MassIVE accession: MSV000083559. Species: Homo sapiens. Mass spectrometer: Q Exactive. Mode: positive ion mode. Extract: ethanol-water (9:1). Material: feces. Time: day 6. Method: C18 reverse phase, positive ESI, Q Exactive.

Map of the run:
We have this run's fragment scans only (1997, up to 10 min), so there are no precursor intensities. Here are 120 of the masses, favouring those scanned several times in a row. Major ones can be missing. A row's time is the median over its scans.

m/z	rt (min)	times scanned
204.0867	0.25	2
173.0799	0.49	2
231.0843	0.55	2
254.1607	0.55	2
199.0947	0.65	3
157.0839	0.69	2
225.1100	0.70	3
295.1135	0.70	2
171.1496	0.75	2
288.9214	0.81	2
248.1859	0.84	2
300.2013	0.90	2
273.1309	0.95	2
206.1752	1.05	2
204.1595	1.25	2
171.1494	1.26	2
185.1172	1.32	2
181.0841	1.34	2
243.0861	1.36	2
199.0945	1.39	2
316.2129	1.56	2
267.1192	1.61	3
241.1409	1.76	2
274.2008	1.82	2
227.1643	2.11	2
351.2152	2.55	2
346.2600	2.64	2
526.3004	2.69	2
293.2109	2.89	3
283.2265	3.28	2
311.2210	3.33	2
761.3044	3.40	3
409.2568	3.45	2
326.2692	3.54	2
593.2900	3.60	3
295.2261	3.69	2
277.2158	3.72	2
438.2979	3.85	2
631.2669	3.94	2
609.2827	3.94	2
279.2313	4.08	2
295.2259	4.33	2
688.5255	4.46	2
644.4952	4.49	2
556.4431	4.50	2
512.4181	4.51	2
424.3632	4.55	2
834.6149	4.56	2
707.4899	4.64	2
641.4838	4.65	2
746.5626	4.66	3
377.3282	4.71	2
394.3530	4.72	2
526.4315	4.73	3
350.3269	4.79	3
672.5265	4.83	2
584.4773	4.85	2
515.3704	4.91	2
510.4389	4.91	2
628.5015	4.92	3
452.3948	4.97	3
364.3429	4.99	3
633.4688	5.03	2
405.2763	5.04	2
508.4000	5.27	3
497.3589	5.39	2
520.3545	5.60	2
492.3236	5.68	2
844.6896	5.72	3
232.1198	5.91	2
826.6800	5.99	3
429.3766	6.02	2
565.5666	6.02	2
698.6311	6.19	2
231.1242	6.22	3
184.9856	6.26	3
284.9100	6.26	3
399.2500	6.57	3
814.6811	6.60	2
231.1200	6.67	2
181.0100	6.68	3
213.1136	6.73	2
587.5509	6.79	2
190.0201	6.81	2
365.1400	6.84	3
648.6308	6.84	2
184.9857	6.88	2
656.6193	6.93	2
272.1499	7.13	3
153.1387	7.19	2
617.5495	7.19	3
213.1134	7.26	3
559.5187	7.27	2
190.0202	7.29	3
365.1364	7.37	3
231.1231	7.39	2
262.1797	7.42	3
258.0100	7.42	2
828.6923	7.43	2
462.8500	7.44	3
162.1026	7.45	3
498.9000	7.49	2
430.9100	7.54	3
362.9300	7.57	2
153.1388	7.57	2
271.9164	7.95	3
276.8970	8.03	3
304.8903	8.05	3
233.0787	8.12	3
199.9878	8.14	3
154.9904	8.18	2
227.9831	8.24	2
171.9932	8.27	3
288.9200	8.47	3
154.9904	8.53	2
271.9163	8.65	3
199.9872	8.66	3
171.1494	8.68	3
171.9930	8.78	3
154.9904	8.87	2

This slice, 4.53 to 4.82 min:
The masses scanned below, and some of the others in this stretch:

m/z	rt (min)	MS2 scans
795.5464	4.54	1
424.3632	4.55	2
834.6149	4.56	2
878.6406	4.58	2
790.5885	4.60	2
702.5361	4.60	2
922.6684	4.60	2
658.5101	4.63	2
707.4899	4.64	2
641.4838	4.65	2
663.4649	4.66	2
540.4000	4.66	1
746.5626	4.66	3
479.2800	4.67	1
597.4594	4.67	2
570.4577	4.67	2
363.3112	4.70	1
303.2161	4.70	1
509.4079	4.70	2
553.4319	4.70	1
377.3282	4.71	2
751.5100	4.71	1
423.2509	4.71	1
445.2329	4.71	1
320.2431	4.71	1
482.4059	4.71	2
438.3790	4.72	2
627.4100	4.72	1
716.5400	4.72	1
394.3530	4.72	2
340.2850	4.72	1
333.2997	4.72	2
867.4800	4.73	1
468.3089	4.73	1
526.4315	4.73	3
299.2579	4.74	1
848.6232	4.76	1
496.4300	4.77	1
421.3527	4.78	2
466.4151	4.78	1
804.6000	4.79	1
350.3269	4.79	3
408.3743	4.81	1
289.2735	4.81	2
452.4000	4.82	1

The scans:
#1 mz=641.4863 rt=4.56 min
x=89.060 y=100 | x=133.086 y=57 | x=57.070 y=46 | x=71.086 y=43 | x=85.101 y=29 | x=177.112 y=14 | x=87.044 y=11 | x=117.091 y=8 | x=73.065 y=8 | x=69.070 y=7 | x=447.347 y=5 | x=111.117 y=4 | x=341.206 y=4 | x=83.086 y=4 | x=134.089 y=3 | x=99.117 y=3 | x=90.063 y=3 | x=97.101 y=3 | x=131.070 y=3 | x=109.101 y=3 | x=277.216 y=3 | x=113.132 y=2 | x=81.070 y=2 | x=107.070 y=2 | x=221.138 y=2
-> Ion C33H69O11+, likely [M+H]+ of C33H68O11; structure open. (p = 0.99). Likely class: Organooxygen compounds.
Fragment ions:
- 57.070 = C4H9+
- 69.070 = C5H9+
- 71.086 = C5H11+
- 73.065 = C4H9O+
- 85.101 = C6H13+
- 87.044 = C4H7O2+
- 89.060 = C4H9O2+
- 111.117 = C8H15+
- 117.091 = C6H13O2+
- 133.086 = C6H13O3+
- 177.112 = C8H17O4+

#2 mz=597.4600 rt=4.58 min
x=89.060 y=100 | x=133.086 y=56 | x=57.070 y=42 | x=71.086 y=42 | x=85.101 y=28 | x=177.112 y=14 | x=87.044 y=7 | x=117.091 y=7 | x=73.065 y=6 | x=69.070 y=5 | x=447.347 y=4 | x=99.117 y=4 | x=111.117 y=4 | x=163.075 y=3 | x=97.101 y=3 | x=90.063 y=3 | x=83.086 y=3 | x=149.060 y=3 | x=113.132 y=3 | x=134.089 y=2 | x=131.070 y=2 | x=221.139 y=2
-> Ion C31H65O10+, likely [M+H]+ of C31H64O10; structure open. (p = 0.99). Likely class: Organooxygen compounds.
Fragment ions:
- 57.070 = C4H9+
- 69.070 = C5H9+
- 71.086 = C5H11+
- 73.065 = C4H9O+
- 85.101 = C6H13+
- 87.044 = C4H7O2+
- 89.060 = C4H9O2+
- 99.117 = C7H15+
- 117.091 = C6H13O2+
- 133.086 = C6H13O3+
- 177.112 = C8H17O4+
Ranked candidates for C31H64O10 [M+H]+:
- CCCCCCCCCCCCCOCCOCCOCCOCCOCCOCCOCCOCCOCCO, p=29%
- CC(C)CCCCCCCCCCOCCOCCOCCOCCOCCOCCOCCOCCOCCO, p=6%
- CCCCCCCCCCC(C)COCCOCCOCCOCCOCCOCCOCCOCCOCCO, p=3%
- none of these, p=62%

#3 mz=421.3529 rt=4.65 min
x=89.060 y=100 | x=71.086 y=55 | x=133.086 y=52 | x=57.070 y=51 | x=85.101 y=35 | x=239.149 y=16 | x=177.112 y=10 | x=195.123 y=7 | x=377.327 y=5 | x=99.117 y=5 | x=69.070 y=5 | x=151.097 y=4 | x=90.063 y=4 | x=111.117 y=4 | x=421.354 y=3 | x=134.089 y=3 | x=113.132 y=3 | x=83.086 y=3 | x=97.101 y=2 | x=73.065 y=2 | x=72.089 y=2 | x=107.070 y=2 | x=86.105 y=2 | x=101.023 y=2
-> Level 3: related to the [M+H]+ ion of Laureth-5, CCCCCCCCCCCCOCCOCCOCCOCCOCCO, with +CH2 (+14.0157 Da). Likely C23H48O6, observed as [M+H]+. Reads as one more CH2 (methylated form or homolog). Treat the relationship as a lead only.
Fragment ions:
- 57.070 = C4H9+
- 69.070 = C5H9+
- 71.086 = C5H11+
- 73.065 = C4H9O+
- 83.086 = C6H11+
- 85.101 = C6H13+
- 97.101 = C7H13+
- 99.117 = C7H15+
- 111.117 = C8H15+
- 113.132 = C8H17+
- 151.097 = C6H15O4+
- 195.123 = C8H19O5+
- 239.149 = C10H23O6+ (loss of C13H26)
- 421.354 = C23H49O6+ precursor

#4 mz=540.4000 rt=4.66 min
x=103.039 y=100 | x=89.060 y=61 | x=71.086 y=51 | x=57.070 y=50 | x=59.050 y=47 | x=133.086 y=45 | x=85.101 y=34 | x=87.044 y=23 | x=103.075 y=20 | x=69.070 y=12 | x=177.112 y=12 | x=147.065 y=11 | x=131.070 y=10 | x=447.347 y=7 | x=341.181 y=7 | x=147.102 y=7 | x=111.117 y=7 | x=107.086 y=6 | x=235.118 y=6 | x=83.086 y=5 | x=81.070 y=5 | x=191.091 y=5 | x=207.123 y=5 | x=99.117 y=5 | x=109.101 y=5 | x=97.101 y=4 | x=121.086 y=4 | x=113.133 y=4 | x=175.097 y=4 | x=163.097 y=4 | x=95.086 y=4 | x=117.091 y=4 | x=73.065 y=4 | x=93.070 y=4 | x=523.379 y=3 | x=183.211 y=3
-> Low-mass fragments fit 111.117 C8H15+, 107.086 C8H11+, 103.039 C4H7O3+, 89.060 C4H9O2+, 87.044 C4H7O2+, 85.101 C6H13+, 83.086 C6H11+, 81.070 C6H9+, 71.086 C5H11+, 69.070 C5H9+, 59.050 C3H7O+, 57.070 C4H9+. Often a marker: 89.060 (polyethylene glycol unit); isomers are possible. Tentative formulas, best first: C29H54N3O6+, score 0.16. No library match.

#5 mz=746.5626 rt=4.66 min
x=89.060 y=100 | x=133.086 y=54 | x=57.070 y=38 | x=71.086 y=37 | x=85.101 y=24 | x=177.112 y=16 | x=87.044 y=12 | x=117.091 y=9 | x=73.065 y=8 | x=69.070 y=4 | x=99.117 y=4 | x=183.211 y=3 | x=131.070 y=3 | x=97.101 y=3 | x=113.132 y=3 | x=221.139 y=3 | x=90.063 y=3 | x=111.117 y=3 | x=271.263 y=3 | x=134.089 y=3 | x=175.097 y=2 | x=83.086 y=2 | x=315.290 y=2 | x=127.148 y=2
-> Ion C37H80NO13+, likely [M+NH4]+ of C37H76O13; structure open. (p = 0.98). Likely class: Organooxygen compounds.
Fragment ions:
- 57.070 = C4H9+
- 69.070 = C5H9+
- 71.086 = C5H11+
- 73.065 = C4H9O+
- 85.101 = C6H13+
- 87.044 = C4H7O2+
- 89.060 = C4H9O2+
- 99.117 = C7H15+
- 117.091 = C6H13O2+
- 133.086 = C6H13O3+
- 177.112 = C8H17O4+

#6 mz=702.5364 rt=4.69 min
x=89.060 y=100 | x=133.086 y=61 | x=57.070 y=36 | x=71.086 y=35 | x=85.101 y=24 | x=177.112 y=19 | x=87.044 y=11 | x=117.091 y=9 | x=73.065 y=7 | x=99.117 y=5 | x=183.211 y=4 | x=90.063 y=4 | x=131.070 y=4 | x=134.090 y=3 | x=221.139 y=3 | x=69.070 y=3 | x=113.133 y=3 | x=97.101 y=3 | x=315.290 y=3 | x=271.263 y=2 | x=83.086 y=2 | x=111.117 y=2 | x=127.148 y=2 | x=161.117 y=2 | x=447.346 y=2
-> Ion C35H76NO12+, likely [M+NH4]+ of C35H72O12; structure open. (p = 0.96). Likely class: Organooxygen compounds.
Fragment ions:
- 57.070 = C4H9+
- 71.086 = C5H11+
- 73.065 = C4H9O+
- 85.101 = C6H13+
- 87.044 = C4H7O2+
- 89.060 = C4H9O2+
- 99.117 = C7H15+
- 117.091 = C6H13O2+
- 133.086 = C6H13O3+
- 177.112 = C8H17O4+

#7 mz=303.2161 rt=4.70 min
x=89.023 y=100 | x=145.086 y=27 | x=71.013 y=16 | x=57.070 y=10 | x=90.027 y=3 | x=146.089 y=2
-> [M+H]+ of C16H30O5; best candidate, uncertain: dibutyl 2-butoxybutanedioate, CCCCOC(=O)CC(OCCCC)C(=O)OCCCC. (p = 0.60).
Fragment ions:
- 57.070 = C4H9+
- 71.013 = C3H3O2+
- 89.023 = C3H5O3+
- 145.086 = C7H13O3+ (loss of C9H18O2)
Ranked candidates for C16H30O5 [M+H]+:
- dibutyl 2-butoxybutanedioate, CCCCOC(=O)CC(OCCCC)C(=O)OCCCC, p=60%
- bis(2-methylpropyl) 2-(2-methylpropoxy)butanedioate, CC(C)COC(=O)CC(OCC(C)C)C(=O)OCC(C)C, p=9%
- none of these, p=31%

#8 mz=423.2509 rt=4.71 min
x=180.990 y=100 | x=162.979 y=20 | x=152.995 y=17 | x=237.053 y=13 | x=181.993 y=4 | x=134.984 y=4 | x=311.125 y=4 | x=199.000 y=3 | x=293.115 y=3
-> [M+H]+ of C20H39O7P; best candidate, uncertain: dibutyl 2-dibutoxyphosphorylbutanedioate, CCCCOC(=O)CC(C(=O)OCCCC)P(=O)(OCCCC)OCCCC. (p = 0.63).
Fragment ions:
- 152.995 = C3H6O5P+
- 162.979 = C4H4O5P+
- 180.990 = C4H6O6P+
- 237.053 = C8H14O6P+ (loss of C12H26O)
Ranked candidates for C20H39O7P [M+H]+:
- dibutyl 2-dibutoxyphosphorylbutanedioate, CCCCOC(=O)CC(C(=O)OCCCC)P(=O)(OCCCC)OCCCC, p=63%
- none of these, p=37%

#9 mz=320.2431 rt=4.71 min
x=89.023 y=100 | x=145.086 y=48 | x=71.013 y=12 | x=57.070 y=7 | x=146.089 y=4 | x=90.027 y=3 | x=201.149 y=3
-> Elutes with scan 7, and together they fit one molecule, C16H30O5, as [M+H]+ there and [M+NH4]+ here. [M+NH4]+ of C16H30O5; best candidate, uncertain: dibutyl 2-butoxybutanedioate, CCCCOC(=O)CC(OCCCC)C(=O)OCCCC. (p = 0.55).
Fragment ions:
- 57.070 = C4H9+
- 71.013 = C3H3O2+
- 89.023 = C3H5O3+
- 145.086 = C7H13O3+ (loss of C9H21NO2)
Ranked candidates for C16H30O5 [M+NH4]+:
- dibutyl 2-butoxybutanedioate, CCCCOC(=O)CC(OCCCC)C(=O)OCCCC, p=55%
- bis(2-methylpropyl) 2-(2-methylpropoxy)butanedioate, CC(C)COC(=O)CC(OCC(C)C)C(=O)OCC(C)C, p=15%
- bis(2-methylpropyl) 2-butoxybutanedioate, CCCCOC(CC(=O)OCC(C)C)C(=O)OCC(C)C, p=4%
- none of these, p=26%

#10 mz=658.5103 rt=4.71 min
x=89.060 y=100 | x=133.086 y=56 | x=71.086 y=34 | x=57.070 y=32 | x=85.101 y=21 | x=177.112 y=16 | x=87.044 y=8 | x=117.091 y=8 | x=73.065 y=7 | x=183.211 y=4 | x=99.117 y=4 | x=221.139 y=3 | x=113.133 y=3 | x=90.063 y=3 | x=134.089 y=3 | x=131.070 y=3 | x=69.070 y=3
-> Elutes with scan 1, and the two masses fit one molecule, C33H68O11, as [M+H]+ there and [M+NH4]+ here. [M+NH4]+ of C33H68O11; a weak lead is C13-Alcohol-10-ethoxylate, CCCCCCCCCCCCCOCCOCCOCCOCCOCCOCCOCCOCCOCCOCCO or something close to it. (p = 0.53).
Fragment ions:
- 57.070 = C4H9+
- 71.086 = C5H11+
- 73.065 = C4H9O+
- 85.101 = C6H13+
- 87.044 = C4H7O2+
- 89.060 = C4H9O2+
- 117.091 = C6H13O2+
- 133.086 = C6H13O3+
- 177.112 = C8H17O4+
- 183.211 = C13H27+
Ranked candidates for C33H68O11 [M+NH4]+:
- C13-Alcohol-10-ethoxylate, CCCCCCCCCCCCCOCCOCCOCCOCCOCCOCCOCCOCCOCCOCCO, p=38%
- CC(C)CCCCCCCCCCOCCOCCOCCOCCOCCOCCOCCOCCOCCOCCO, p=4%
- none of these, p=58%

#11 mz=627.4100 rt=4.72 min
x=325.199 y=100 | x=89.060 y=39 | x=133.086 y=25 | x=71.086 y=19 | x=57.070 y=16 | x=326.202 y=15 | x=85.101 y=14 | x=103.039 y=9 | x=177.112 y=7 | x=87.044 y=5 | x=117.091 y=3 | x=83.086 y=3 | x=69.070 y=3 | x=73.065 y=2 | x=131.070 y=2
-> Elutes with scan 7, and the two masses fit one molecule, C16H30O5, as [M+H]+ there and [2M+Na]+ here. The ion is then C32H60NaO10+.
Fragment ions:
- 57.070 = C4H9+
- 71.086 = C5H11+
- 85.101 = C6H13+
- 87.044 = C4H7O2+
- 89.060 = C4H9O2+
- 103.039 = C4H7O3+
- 133.086 = C6H13O3+
- 177.112 = C8H17O4+
- 325.199 = C16H30NaO5+

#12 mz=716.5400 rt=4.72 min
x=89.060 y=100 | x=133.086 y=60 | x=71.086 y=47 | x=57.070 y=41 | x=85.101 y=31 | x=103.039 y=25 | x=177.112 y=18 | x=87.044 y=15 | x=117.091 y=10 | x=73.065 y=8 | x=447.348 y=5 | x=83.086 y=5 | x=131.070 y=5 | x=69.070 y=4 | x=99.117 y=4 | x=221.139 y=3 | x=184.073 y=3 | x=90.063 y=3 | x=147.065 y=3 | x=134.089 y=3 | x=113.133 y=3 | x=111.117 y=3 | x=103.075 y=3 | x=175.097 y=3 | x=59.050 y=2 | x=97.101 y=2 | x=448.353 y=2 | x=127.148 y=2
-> Low-mass fragments fit 103.039 C4H7O3+, 89.060 C4H9O2+, 87.044 C4H7O2+, 85.101 C6H13+, 71.086 C5H11+, 57.070 C4H9+. Often a marker: 89.060 (polyethylene glycol unit); isomers are possible. No formula scored well. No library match.

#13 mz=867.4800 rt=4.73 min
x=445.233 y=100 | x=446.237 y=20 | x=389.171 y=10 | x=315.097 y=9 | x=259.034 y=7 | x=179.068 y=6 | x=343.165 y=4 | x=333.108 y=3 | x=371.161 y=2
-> Appears at about the same time as scan 8, and the two masses fit one molecule, C20H39O7P, as [M+H]+ there and [2M+Na]+ here. The ion is then C40H78NaO14P2+.
Fragment ions:
- 179.068 = C8H12NaO3+
- 259.034 = C8H13NaO6P+
- 315.097 = C12H21NaO6P+

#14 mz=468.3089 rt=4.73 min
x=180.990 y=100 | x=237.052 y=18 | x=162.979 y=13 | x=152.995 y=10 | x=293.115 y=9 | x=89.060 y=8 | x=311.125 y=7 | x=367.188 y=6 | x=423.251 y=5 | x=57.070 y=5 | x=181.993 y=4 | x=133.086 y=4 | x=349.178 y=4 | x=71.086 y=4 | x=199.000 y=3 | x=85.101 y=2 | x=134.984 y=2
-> Ion C22H47NO7P+, likely [M+NH4]+ of C22H43O7P; structure open. (p = 0.74).
Fragment ions:
- 57.070 = C4H9+
- 89.060 = C4H9O2+
- 133.086 = C6H13O3+
- 152.995 = C3H6O5P+
- 162.979 = C4H4O5P+
- 180.990 = C4H6O6P+
- 237.052 = C8H14O6P+
- 311.125 = C12H24O7P+ (loss of C10H23N)
- 367.188 = C16H32O7P+ (loss of C6H15N)
- 423.251 = C20H40O7P+ (loss of C2H7N)

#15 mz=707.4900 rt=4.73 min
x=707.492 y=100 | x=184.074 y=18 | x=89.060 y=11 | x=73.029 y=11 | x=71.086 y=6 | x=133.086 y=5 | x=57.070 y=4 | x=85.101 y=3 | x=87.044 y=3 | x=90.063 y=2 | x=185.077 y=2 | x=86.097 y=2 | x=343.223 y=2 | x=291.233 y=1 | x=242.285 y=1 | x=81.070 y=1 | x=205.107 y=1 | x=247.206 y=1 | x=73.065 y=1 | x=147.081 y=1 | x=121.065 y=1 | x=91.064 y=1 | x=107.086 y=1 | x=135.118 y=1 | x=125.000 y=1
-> Elutes with scan 6, and together they fit one molecule, C35H72O12, as [M+NH4]+ there and [M+Na]+ here. Going by this scan only: Low-mass fragments fit 89.060 C4H9O2+, 87.044 C4H7O2+, 86.097 C5H12N+, 85.101 C6H13+, 73.029 C3H5O2+, 71.086 C5H11+, 57.070 C4H9+. Often a marker: 89.060 (polyethylene glycol unit); isomers are possible. No formula scored well. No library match.

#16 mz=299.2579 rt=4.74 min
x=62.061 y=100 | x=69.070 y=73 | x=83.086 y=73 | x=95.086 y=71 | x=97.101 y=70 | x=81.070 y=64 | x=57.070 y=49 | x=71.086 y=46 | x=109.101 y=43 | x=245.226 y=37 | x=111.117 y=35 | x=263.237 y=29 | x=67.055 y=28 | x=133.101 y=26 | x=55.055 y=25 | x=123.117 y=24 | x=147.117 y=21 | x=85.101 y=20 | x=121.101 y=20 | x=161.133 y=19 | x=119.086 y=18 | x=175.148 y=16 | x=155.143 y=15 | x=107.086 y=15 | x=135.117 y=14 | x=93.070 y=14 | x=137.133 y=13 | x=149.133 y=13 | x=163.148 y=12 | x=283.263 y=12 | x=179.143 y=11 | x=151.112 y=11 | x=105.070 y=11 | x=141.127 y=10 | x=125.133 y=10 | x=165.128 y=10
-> Ion C18H35O3+, likely [M+H]+ of C18H34O3; structure open. (p = 0.83). Likely class: Fatty Acyls.
Fragment ions:
- 55.055 = C4H7+
- 57.070 = C4H9+
- 67.055 = C5H7+
- 69.070 = C5H9+
- 71.086 = C5H11+
- 81.070 = C6H9+
- 83.086 = C6H11+
- 85.101 = C6H13+
- 93.070 = C7H9+
- 95.086 = C7H11+
- 97.101 = C7H13+
- 105.070 = C8H9+
- 107.086 = C8H11+
- 109.101 = C8H13+ (loss of C10H22O3)
- 111.117 = C8H15+ (loss of C10H20O3)
- 119.086 = C9H11+
- 121.101 = C9H13+
- 123.117 = C9H15+ (loss of C9H20O3)
- 125.133 = C9H17+ (loss of C9H18O3)
- 133.101 = C10H13+
- 135.117 = C10H15+
- 137.133 = C10H17+ (loss of C8H18O3)
- 141.127 = C9H17O+ (loss of C9H18O2)
- 147.117 = C11H15+
- 149.133 = C11H17+
- 151.112 = C10H15O+
- 155.143 = C10H19O+ (loss of C8H16O2)
- 161.133 = C12H17+
- 163.148 = C12H19+
- 245.226 = C18H29+ (loss of 3 H2O)
- 263.237 = C18H31O+ (loss of 2 H2O)
Ranked candidates for C18H34O3 [M+H]+:
- 9-Oxooctadecanoic acid, CCCCCCCCCC(=O)CCCCCCCC(=O)O, p=46%
- 10-Oxooctadecanoic acid, CCCCCCCCC(=O)CCCCCCCCC(=O)O, p=5%
- FA 18:1+1O, CCCCCCCCC1OC1CCCCCCCC(=O)O, p=4%
- none of these, p=45%

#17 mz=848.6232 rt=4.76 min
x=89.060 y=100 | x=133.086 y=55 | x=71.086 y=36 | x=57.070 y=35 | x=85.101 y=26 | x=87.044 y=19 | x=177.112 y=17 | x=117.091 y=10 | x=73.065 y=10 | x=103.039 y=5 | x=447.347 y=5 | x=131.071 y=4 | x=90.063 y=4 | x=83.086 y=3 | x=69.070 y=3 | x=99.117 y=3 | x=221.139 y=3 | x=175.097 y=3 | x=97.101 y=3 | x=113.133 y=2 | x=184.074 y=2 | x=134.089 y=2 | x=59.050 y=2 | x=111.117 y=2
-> Ion C42H90NO15+, likely [M+NH4]+ of C42H86O15; structure open. (p = 0.85). Likely class: Organooxygen compounds. This scan alone may not settle the call.
Fragment ions:
- 57.070 = C4H9+
- 71.086 = C5H11+
- 73.065 = C4H9O+
- 85.101 = C6H13+
- 87.044 = C4H7O2+
- 89.060 = C4H9O2+
- 103.039 = C4H7O3+
- 117.091 = C6H13O2+
- 131.071 = C6H11O3+
- 133.086 = C6H13O3+
- 177.112 = C8H17O4+
- 447.347 = C28H47O4+
Ranked candidates for C42H86O15 [M+NH4]+:
- CCCCCCCCCCCCCCOCCOCCOCCOCCOCCOCCOCCOCCOCCOCCOCCOCCOCCOCCO, p=27%
- none of these, p=73%

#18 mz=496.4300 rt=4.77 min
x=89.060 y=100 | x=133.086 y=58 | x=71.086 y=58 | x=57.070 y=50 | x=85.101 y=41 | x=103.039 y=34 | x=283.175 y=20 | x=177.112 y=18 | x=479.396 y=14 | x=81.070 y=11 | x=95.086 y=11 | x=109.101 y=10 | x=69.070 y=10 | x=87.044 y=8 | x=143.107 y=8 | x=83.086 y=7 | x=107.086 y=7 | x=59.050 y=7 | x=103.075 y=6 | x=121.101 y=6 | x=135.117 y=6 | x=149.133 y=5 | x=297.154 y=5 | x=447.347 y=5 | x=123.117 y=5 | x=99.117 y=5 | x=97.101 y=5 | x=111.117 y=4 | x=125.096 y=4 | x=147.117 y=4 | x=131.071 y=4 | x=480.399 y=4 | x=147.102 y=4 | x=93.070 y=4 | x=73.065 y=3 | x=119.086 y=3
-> Low-mass fragments fit 149.133 C11H17+, 135.117 C10H15+, 121.101 C9H13+, 109.101 C8H13+, 107.086 C8H11+, 103.039 C4H7O3+, 95.086 C7H11+, 89.060 C4H9O2+, 87.044 C4H7O2+, 85.101 C6H13+, 83.086 C6H11+, 81.070 C6H9+, 71.086 C5H11+, 69.070 C5H9+, 59.050 C3H7O+, 57.070 C4H9+. Often a marker: 89.060 (polyethylene glycol unit); isomers are possible. No formula scored well. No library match.

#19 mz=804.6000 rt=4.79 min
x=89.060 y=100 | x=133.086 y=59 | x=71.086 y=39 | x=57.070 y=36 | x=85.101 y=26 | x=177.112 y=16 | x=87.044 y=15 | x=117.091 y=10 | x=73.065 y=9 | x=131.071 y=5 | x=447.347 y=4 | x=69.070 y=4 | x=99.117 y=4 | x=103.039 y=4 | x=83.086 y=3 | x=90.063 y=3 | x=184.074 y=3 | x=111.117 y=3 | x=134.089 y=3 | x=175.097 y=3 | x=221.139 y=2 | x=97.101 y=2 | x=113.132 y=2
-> [M+NH4]+ of C40H82O14; a weak lead is CCCCCCCCCCCCCCOCCOCCOCCOCCOCCOCCOCCOCCOCCOCCOCCOCCOCCO or something close to it. (p = 0.52). Likely class: Organooxygen compounds.
Fragment ions:
- 57.070 = C4H9+
- 71.086 = C5H11+
- 73.065 = C4H9O+
- 85.101 = C6H13+
- 87.044 = C4H7O2+
- 89.060 = C4H9O2+
- 117.091 = C6H13O2+
- 131.071 = C6H11O3+
- 133.086 = C6H13O3+
- 177.112 = C8H17O4+

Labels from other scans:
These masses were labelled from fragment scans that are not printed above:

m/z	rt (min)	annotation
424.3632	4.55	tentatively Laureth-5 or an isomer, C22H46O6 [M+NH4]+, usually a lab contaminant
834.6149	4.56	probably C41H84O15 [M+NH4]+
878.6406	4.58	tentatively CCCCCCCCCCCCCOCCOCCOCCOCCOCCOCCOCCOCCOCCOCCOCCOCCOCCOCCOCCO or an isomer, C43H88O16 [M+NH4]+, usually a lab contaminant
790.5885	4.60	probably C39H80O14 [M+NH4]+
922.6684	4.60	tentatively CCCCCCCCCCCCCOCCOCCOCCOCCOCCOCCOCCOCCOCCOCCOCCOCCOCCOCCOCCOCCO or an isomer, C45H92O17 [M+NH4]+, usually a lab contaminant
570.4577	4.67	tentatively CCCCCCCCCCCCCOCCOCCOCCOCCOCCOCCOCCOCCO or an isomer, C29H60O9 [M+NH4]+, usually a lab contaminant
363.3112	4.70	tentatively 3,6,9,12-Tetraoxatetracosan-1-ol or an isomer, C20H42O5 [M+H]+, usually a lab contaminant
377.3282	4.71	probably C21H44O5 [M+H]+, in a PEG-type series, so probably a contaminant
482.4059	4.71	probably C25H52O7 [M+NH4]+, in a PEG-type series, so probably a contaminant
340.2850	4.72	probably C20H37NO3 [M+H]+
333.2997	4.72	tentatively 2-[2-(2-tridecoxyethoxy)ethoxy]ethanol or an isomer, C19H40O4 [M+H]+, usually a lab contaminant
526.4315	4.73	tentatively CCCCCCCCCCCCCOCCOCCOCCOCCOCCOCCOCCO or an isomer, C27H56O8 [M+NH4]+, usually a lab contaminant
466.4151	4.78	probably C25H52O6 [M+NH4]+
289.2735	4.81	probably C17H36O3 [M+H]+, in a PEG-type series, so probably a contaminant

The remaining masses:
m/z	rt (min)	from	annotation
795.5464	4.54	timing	probably [M+Na]+ of the molecule that gives 790.5885 (C39H80O14)
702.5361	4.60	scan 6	probably C35H72O12 [M+NH4]+
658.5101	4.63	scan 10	tentatively C13-Alcohol-10-ethoxylate or an isomer, C33H68O11 [M+NH4]+, usually a lab contaminant
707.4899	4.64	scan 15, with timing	probably [M+Na]+ of the molecule that gives 702.5361 (C35H72O12)
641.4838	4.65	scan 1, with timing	probably [M+H]+ of the molecule that gives 658.5101 (tentatively C13-Alcohol-10-ethoxylate or an isomer), usually a lab contaminant
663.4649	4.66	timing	probably [M+Na]+ of the molecule that gives 658.5101 (tentatively C13-Alcohol-10-ethoxylate or an isomer), usually a lab contaminant
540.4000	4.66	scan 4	unlabelled
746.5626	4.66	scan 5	probably C37H76O13 [M+NH4]+
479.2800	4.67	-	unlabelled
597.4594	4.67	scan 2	probably C31H64O10 [M+H]+, in a PEG-type series, so probably a contaminant
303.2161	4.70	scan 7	tentatively dibutyl 2-butoxybutanedioate, C16H30O5 [M+H]+, usually a lab contaminant
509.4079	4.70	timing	probably [M+H]+ of the molecule that gives 526.4315 (tentatively CCCCCCCCCCCCCOCCOCCOCCOCCOCCOCCOCCO or an isomer), usually a lab contaminant
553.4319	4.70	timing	probably [M+H]+ of the molecule that gives 570.4577 (tentatively CCCCCCCCCCCCCOCCOCCOCCOCCOCCOCCOCCOCCO or an isomer), usually a lab contaminant
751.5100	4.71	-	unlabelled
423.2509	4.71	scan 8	tentatively dibutyl 2-dibutoxyphosphorylbutanedioate, C20H39O7P [M+H]+, usually a lab contaminant
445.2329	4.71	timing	probably [M+Na]+ of the molecule that gives 423.2509 (tentatively dibutyl 2-dibutoxyphosphorylbutanedioate), usually a lab contaminant
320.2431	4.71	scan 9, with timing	probably [M+NH4]+ of the molecule that gives 303.2161 (tentatively dibutyl 2-butoxybutanedioate), usually a lab contaminant
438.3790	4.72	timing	probably [M+NH4]+ of the molecule that gives 421.3527 (C23H48O6), in a PEG-type series, so probably a contaminant
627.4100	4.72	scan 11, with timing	probably [2M+Na]+ of the molecule that gives 303.2161 (tentatively dibutyl 2-butoxybutanedioate), usually a lab contaminant
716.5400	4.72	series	probably a PEG-type polymer or detergent, in a series 44.026 Da apart in neutral mass
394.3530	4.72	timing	probably [M+NH4]+ of the molecule that gives 377.3282 (C21H44O5), in a PEG-type series, so probably a contaminant
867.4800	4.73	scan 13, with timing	probably [2M+Na]+ of the molecule that gives 423.2509 (tentatively dibutyl 2-dibutoxyphosphorylbutanedioate), usually a lab contaminant
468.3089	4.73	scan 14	probably C22H43O7P [M+NH4]+
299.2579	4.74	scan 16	probably C18H34O3 [M+H]+
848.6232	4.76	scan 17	probably C42H86O15 [M+NH4]+, in a PEG-type series, so probably a contaminant
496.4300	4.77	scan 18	unlabelled
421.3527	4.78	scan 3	probably C23H48O6 [M+H]+, in a PEG-type series, so probably a contaminant
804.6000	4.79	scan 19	tentatively CCCCCCCCCCCCCCOCCOCCOCCOCCOCCOCCOCCOCCOCCOCCOCCOCCOCCO or an isomer, C40H82O14 [M+NH4]+, usually a lab contaminant
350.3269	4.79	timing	probably [M+NH4]+ of the molecule that gives 333.2997 (tentatively 2-[2-(2-tridecoxyethoxy)ethoxy]ethanol or an isomer), usually a lab contaminant
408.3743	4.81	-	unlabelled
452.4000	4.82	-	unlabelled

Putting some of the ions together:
- At 4.60 min, 2 masses probably come from one molecule, C39H80O14: 790.5885 [M+NH4]+ and 795.5464 [M+Na]+.
- At 4.60 min, 2 masses probably come from one molecule, C35H72O12: 702.5361 [M+NH4]+ and 707.4899 [M+Na]+.
- At 4.63 min, 3 masses probably come from one molecule, tentatively C13-Alcohol-10-ethoxylate or an isomer (C33H68O11), usually a lab contaminant: 658.5101 [M+NH4]+, 641.4838 [M+H]+ and 663.4649 [M+Na]+.
- At 4.67 min, 2 masses probably come from one molecule, tentatively CCCCCCCCCCCCCOCCOCCOCCOCCOCCOCCOCCOCCO or an isomer (C29H60O9), usually a lab contaminant: 570.4577 [M+NH4]+ and 553.4319 [M+H]+.
- At 4.70 min, 3 masses probably come from one molecule, tentatively dibutyl 2-butoxybutanedioate (C16H30O5), usually a lab contaminant: 303.2161 [M+H]+, 320.2431 [M+NH4]+ and 627.4100 [2M+Na]+.
- At 4.71 min, 2 masses probably come from one molecule, C21H44O5, in a PEG-type series, so probably a contaminant: 377.3282 [M+H]+ and 394.3530 [M+NH4]+.
- At 4.71 min, 3 masses probably come from one molecule, tentatively dibutyl 2-dibutoxyphosphorylbutanedioate (C20H39O7P), usually a lab contaminant: 423.2509 [M+H]+, 445.2329 [M+Na]+ and 867.4800 [2M+Na]+.
- At 4.72 min, 2 masses probably come from one molecule, tentatively 2-[2-(2-tridecoxyethoxy)ethoxy]ethanol or an isomer (C19H40O4), usually a lab contaminant: 333.2997 [M+H]+ and 350.3269 [M+NH4]+.
- At 4.73 min, 2 masses probably come from one molecule, tentatively CCCCCCCCCCCCCOCCOCCOCCOCCOCCOCCOCCO or an isomer (C27H56O8), usually a lab contaminant: 526.4315 [M+NH4]+ and 509.4079 [M+H]+.
- At 4.78 min, 2 masses probably come from one molecule, C23H48O6, in a PEG-type series, so probably a contaminant: 421.3527 [M+H]+ and 438.3790 [M+NH4]+.